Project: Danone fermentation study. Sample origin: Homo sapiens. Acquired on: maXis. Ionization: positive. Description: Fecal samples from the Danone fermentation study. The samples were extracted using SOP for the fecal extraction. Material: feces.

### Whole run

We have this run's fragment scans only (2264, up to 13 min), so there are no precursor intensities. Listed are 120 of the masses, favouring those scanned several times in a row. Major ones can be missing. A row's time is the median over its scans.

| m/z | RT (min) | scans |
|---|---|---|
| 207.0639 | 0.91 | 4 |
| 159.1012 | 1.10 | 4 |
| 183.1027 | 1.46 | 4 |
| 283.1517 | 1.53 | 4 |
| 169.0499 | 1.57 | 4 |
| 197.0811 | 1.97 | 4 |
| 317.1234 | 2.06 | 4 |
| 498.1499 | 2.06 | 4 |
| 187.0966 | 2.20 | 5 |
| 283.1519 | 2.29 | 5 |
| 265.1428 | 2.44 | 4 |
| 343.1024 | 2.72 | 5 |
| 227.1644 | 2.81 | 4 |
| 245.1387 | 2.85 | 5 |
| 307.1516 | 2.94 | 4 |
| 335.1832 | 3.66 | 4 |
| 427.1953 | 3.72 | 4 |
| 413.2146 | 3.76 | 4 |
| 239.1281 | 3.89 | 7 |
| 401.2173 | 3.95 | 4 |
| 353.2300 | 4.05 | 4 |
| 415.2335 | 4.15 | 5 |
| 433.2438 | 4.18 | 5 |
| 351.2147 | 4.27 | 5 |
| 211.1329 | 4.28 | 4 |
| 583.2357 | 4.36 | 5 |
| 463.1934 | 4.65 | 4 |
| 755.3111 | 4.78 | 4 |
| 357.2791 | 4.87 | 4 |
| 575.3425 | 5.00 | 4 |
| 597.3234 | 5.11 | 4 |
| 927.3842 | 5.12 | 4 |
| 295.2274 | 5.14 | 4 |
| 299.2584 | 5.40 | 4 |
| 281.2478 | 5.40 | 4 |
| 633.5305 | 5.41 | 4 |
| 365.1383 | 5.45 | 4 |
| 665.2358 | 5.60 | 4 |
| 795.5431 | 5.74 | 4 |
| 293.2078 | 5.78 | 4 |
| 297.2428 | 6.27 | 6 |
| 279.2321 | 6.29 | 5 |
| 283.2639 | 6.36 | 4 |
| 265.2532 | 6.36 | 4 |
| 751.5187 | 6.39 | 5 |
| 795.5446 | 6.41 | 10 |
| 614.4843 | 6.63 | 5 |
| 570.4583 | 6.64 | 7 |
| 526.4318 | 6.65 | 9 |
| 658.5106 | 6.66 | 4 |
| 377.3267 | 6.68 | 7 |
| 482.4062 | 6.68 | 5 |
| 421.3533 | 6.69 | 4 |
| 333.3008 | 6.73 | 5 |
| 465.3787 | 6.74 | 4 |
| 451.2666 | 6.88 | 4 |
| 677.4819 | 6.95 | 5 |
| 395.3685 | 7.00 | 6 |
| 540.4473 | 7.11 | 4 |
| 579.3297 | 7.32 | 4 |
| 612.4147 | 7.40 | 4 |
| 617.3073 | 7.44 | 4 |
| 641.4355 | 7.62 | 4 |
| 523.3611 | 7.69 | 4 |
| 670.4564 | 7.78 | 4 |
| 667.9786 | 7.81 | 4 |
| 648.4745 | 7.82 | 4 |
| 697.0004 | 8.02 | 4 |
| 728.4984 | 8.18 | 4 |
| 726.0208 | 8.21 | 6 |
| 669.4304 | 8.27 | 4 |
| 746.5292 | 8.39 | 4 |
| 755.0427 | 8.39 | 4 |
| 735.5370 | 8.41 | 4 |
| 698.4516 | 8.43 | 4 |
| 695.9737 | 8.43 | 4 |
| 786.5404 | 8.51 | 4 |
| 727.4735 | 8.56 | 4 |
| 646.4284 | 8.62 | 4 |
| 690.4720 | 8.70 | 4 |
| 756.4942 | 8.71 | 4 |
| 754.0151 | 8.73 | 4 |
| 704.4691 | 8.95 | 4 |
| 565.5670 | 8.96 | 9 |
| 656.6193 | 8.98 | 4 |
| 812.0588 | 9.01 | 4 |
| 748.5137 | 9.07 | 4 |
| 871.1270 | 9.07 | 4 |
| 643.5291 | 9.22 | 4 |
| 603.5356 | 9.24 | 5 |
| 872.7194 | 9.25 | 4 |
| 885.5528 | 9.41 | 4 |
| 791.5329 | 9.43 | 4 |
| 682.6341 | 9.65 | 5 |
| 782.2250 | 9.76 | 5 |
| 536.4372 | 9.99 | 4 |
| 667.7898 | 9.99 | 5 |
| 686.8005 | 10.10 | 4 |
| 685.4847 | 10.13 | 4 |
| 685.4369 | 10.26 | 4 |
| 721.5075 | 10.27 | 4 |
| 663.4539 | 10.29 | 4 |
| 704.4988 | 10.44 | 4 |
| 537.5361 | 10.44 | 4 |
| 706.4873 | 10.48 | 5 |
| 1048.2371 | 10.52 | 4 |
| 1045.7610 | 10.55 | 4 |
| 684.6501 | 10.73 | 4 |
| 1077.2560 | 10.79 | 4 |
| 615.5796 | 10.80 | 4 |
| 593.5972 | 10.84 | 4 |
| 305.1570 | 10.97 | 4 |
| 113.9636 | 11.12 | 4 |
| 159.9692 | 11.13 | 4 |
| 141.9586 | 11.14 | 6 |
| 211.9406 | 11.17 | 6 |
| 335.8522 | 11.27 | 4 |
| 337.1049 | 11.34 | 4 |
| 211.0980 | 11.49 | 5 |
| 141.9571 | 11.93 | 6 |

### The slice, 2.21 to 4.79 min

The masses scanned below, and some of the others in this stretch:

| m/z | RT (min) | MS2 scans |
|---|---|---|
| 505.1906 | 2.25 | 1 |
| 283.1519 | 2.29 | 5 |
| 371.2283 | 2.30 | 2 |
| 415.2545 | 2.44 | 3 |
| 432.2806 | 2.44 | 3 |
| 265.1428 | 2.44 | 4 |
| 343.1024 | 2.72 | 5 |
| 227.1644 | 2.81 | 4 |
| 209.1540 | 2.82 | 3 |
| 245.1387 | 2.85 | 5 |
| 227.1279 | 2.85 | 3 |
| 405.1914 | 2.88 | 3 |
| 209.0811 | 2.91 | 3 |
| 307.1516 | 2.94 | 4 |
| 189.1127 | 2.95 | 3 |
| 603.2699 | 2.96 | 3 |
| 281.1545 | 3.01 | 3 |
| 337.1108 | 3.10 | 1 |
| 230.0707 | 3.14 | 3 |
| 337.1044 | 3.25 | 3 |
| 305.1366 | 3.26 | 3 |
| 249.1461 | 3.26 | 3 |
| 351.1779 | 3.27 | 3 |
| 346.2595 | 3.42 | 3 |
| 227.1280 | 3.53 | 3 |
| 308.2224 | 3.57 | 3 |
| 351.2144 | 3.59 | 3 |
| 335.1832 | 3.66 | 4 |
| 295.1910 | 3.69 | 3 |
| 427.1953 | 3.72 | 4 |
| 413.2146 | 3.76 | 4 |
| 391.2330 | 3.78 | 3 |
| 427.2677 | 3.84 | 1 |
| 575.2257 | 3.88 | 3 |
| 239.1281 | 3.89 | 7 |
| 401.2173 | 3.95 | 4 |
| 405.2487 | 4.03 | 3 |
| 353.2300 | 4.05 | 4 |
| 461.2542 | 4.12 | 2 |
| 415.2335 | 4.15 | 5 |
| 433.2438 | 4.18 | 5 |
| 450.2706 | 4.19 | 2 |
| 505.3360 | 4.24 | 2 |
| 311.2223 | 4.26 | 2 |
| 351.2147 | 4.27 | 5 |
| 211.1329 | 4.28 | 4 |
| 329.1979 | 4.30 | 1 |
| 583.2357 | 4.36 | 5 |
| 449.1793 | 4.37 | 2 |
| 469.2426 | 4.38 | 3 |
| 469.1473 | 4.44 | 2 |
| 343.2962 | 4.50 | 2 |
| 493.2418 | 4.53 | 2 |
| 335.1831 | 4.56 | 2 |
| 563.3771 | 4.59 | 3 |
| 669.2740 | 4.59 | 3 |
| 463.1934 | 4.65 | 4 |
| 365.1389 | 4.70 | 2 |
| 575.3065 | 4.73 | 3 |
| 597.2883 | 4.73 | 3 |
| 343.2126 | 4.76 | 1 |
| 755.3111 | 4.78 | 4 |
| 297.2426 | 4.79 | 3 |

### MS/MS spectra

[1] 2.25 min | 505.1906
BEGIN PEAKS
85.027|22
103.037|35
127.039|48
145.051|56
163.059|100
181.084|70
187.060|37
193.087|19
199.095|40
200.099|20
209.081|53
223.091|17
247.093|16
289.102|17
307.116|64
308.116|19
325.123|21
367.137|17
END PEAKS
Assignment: Best ion formula, uncertain: C22H33O13+.

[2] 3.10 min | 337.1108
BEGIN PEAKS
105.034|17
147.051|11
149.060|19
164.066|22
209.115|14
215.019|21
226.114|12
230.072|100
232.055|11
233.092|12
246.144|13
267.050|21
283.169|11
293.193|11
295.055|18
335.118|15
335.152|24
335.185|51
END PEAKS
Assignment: Unknown.

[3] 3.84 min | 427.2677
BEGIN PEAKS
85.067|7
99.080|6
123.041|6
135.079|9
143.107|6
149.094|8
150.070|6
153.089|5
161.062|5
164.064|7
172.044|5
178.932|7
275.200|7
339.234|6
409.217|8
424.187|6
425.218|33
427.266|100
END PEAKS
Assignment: Small ions: 143.107 C8H15O2+.

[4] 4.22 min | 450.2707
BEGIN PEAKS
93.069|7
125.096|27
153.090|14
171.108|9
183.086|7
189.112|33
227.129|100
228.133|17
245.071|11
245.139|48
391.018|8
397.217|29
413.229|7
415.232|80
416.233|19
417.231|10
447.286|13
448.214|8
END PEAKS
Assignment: Best ion formula, uncertain: C21H40NO9+.
Peak assignments:
- 415.232 = C21H35O8+
- 245.139 = C12H21O5+
- 227.129 = C12H19O4+
- 189.112 = C9H17O4+
- 183.086 = C6H15O6+
- 125.096 = C8H13O+
- 93.069 = C7H9+

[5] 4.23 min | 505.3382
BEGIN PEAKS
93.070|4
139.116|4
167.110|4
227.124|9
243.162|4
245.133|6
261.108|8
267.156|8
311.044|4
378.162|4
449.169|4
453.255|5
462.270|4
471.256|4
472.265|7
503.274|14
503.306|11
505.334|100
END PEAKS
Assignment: Small ions: 93.070 C7H9+.

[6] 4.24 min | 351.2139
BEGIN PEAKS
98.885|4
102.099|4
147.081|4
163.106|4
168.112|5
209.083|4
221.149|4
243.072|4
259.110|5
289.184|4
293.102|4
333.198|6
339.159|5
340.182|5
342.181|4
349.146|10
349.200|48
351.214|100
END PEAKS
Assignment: Best ion formula, uncertain: C18H32NaO5+. This ion alone may not settle the call.

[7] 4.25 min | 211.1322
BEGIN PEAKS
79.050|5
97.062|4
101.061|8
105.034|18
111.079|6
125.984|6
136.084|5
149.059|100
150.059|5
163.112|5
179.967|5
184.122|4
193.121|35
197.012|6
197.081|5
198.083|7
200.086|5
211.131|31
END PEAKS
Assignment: Best ion formula, uncertain: C12H19O3+.
Candidates for C12H18O3 [M+H]+, with the chance of each:
- 0.14 (3,4-dimethoxy-5-propan-2-ylphenyl)methanol, COc1cc(CO)cc(C(C)C)c1OC
- 0.03 2-(4-hydroxyhexyl)benzene-1,3-diol, CCC(O)CCCc1c(O)cccc1O
- 0.83 none of these
Peak assignments:
- 211.131 = precursor
- 163.112 = C11H15O+
- 149.059 = C9H9O2+
- 105.034 = C7H5O+

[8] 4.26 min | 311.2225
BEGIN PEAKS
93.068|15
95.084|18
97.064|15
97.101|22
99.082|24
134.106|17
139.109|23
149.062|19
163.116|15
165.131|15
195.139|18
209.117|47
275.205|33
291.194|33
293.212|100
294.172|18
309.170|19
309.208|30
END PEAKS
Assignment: Neutral losses: H2O to 293.212. Small ions: 97.101 C7H13+.

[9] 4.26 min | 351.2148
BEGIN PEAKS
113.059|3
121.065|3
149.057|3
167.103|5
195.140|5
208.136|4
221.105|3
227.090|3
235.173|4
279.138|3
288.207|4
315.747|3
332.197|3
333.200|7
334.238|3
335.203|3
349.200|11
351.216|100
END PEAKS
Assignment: Best ion formula, uncertain: C20H31O5+. This scan alone may not settle the call.

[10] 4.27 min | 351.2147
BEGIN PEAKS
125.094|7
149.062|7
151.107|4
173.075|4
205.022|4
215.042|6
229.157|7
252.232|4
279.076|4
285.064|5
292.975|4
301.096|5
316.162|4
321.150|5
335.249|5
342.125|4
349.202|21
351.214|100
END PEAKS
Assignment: Small ions: 151.107 C5H15N2O3+.

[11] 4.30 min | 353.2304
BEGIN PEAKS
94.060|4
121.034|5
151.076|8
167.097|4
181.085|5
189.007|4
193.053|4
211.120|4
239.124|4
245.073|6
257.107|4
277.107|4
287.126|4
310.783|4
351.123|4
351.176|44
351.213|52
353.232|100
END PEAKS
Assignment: Small ions: 151.076 C9H11O2+.

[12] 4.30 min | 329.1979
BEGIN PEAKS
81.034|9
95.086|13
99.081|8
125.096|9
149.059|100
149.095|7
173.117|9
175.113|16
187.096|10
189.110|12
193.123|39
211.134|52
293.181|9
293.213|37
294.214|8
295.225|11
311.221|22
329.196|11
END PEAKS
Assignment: Best ion formula, uncertain: C17H29O6+. This spectrum alone may not be enough to confirm it.

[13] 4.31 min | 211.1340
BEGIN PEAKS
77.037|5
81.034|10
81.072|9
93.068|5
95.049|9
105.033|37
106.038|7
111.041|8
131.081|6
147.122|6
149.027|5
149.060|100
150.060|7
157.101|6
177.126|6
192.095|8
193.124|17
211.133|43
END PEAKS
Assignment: C12H19O3+; most likely C12H18O3 as [M+H]+. No structure assigned. This scan alone may not settle the call.
Peak assignments:
- 211.133 = precursor
- 157.101 = C12H13+
- 149.060 = C9H9O2+
- 105.033 = C7H5O+
- 95.049 = C6H7O+
- 81.034 = C5H5O+

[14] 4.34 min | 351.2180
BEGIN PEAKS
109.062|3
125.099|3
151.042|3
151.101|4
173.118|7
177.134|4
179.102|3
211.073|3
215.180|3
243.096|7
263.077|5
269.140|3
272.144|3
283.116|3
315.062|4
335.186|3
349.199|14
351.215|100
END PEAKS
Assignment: Best ion formula, uncertain: C20H31O5+. This scan alone may not settle the call.

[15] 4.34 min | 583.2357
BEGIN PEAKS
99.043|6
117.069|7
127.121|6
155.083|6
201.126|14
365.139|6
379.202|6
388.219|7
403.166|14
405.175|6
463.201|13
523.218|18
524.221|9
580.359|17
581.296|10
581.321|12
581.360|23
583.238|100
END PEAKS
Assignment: Ion formula C26H40NaO13+; adduct and structure open. This scan alone may not settle the call.

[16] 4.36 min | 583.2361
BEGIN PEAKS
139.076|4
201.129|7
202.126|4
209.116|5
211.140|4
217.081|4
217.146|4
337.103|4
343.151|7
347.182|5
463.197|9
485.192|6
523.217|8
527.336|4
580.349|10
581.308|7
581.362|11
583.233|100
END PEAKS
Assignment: Best ion formula, uncertain: C26H40NaO13+. This scan alone may not settle the call.

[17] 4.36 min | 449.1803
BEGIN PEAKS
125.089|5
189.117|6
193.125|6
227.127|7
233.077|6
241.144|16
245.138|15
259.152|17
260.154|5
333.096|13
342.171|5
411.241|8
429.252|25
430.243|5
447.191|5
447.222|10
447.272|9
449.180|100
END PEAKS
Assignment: Best ion formula, uncertain: C21H30NaO9+. This scan alone may not settle the call.

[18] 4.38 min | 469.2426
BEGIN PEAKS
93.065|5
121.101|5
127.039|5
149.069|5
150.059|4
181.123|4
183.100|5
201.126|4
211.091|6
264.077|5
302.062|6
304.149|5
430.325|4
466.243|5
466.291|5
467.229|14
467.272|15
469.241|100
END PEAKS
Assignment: Small ions: 121.101 C9H13+.

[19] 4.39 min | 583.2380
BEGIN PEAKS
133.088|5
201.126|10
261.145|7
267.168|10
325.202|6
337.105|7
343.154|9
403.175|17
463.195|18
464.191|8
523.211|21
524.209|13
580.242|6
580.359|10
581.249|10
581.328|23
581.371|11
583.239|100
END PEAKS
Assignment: Ion formula C26H40NaO13+; adduct and structure open. This scan alone may not settle the call.

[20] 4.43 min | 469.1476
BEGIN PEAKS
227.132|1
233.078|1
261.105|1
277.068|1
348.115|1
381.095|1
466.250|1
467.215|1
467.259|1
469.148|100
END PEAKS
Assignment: Best ion formula, uncertain: C23H26NaO9+. This scan alone may not settle the call.

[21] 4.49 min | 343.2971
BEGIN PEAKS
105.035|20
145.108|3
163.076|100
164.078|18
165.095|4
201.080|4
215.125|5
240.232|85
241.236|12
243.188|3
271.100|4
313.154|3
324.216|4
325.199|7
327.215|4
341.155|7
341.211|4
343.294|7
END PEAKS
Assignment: Best ion formula, uncertain: C19H39N2O3+. This scan alone may not settle the call.
Peak assignments:
- 343.294 = precursor
- 240.232 = C15H30NO+
- 163.076 = C10H11O2+

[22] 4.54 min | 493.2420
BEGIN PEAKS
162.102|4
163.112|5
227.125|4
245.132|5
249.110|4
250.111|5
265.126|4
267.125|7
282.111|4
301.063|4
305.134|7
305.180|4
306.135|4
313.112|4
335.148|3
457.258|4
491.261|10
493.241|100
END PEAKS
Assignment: Best ion formula, uncertain: C24H38NaO9+. This ion alone may not settle the call.

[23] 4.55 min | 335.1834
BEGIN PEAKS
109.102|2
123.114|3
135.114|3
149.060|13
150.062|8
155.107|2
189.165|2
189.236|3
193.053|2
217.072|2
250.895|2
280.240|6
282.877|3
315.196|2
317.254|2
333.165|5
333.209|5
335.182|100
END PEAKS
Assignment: Best ion formula, uncertain: C17H28NaO5+. This ion alone may not settle the call.

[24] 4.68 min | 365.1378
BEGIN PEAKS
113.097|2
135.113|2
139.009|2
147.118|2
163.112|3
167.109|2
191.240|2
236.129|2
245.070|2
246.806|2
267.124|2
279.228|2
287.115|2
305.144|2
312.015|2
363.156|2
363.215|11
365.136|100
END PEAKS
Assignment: Small ions: 163.112 C11H15O+, 147.118 C11H15+, 113.097 C7H13O+.

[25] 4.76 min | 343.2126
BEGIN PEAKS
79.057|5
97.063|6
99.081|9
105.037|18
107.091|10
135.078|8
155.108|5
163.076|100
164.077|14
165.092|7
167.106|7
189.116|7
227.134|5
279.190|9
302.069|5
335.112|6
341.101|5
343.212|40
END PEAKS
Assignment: Small ions: 155.108 C9H15O2+. Tentative formulas, best first: C19H27N4O2+, score 0.13.

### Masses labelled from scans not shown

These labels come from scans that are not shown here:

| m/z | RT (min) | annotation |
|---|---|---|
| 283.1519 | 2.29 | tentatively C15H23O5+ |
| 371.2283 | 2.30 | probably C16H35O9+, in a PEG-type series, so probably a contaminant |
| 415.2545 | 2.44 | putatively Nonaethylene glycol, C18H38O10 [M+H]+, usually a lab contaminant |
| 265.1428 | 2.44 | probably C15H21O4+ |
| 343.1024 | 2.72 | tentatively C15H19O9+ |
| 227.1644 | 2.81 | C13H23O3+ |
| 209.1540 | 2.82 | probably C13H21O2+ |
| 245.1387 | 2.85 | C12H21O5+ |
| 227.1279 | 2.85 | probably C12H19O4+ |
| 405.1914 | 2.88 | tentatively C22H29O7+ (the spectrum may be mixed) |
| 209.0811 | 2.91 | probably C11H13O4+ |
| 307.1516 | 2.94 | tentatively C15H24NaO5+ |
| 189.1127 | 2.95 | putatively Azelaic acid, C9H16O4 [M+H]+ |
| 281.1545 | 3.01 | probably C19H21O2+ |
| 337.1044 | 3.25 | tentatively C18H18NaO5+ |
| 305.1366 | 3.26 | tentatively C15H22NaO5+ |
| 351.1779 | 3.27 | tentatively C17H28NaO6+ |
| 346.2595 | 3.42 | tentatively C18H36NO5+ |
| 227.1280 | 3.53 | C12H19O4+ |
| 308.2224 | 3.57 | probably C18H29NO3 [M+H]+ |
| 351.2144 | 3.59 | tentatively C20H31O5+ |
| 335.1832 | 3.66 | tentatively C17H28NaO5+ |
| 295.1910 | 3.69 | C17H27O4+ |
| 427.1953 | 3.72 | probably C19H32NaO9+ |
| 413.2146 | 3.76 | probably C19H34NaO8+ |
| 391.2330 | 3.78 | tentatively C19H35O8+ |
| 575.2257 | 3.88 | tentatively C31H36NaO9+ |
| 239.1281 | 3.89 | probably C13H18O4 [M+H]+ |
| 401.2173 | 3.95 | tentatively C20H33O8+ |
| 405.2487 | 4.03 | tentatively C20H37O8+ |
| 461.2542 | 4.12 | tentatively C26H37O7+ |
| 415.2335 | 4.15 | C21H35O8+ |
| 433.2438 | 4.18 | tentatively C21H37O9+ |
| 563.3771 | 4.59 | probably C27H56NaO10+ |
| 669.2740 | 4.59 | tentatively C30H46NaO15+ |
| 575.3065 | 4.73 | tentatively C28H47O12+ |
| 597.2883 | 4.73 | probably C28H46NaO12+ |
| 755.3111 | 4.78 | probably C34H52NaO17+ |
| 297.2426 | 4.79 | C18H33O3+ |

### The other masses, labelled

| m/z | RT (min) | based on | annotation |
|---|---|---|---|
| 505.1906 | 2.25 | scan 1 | tentatively C22H33O13+ |
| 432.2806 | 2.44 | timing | probably [M+NH4]+ of the molecule that gives 415.2545 (putatively Nonaethylene glycol), usually a lab contaminant |
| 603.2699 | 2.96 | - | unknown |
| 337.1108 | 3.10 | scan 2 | unknown |
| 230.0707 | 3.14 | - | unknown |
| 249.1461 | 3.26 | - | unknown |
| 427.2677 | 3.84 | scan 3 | unknown |
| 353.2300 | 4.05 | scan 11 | unknown |
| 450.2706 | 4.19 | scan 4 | tentatively C21H40NO9+ |
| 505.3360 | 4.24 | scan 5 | unknown |
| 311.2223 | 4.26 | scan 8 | unknown |
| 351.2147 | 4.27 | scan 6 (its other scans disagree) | tentatively C18H32NaO5+ |
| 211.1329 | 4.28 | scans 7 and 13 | probably C12H18O3 [M+H]+ |
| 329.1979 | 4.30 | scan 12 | tentatively C17H29O6+ |
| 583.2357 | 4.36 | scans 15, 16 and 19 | probably C26H40NaO13+ |
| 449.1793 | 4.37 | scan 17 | tentatively C21H30NaO9+ |
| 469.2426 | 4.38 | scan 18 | unknown |
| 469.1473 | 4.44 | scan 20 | tentatively C23H26NaO9+ |
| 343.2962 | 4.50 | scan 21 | tentatively C19H39N2O3+ |
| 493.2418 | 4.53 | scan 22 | tentatively C24H38NaO9+ |
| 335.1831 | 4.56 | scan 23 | tentatively C17H28NaO5+ |
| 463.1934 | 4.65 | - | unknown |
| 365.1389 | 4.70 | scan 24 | unknown |
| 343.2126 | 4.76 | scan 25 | unknown |

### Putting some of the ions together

- At 2.44 min, 2 masses probably come from one molecule, putatively Nonaethylene glycol (C18H38O10), usually a lab contaminant: 415.2545 [M+H]+ and 432.2806 [M+NH4]+.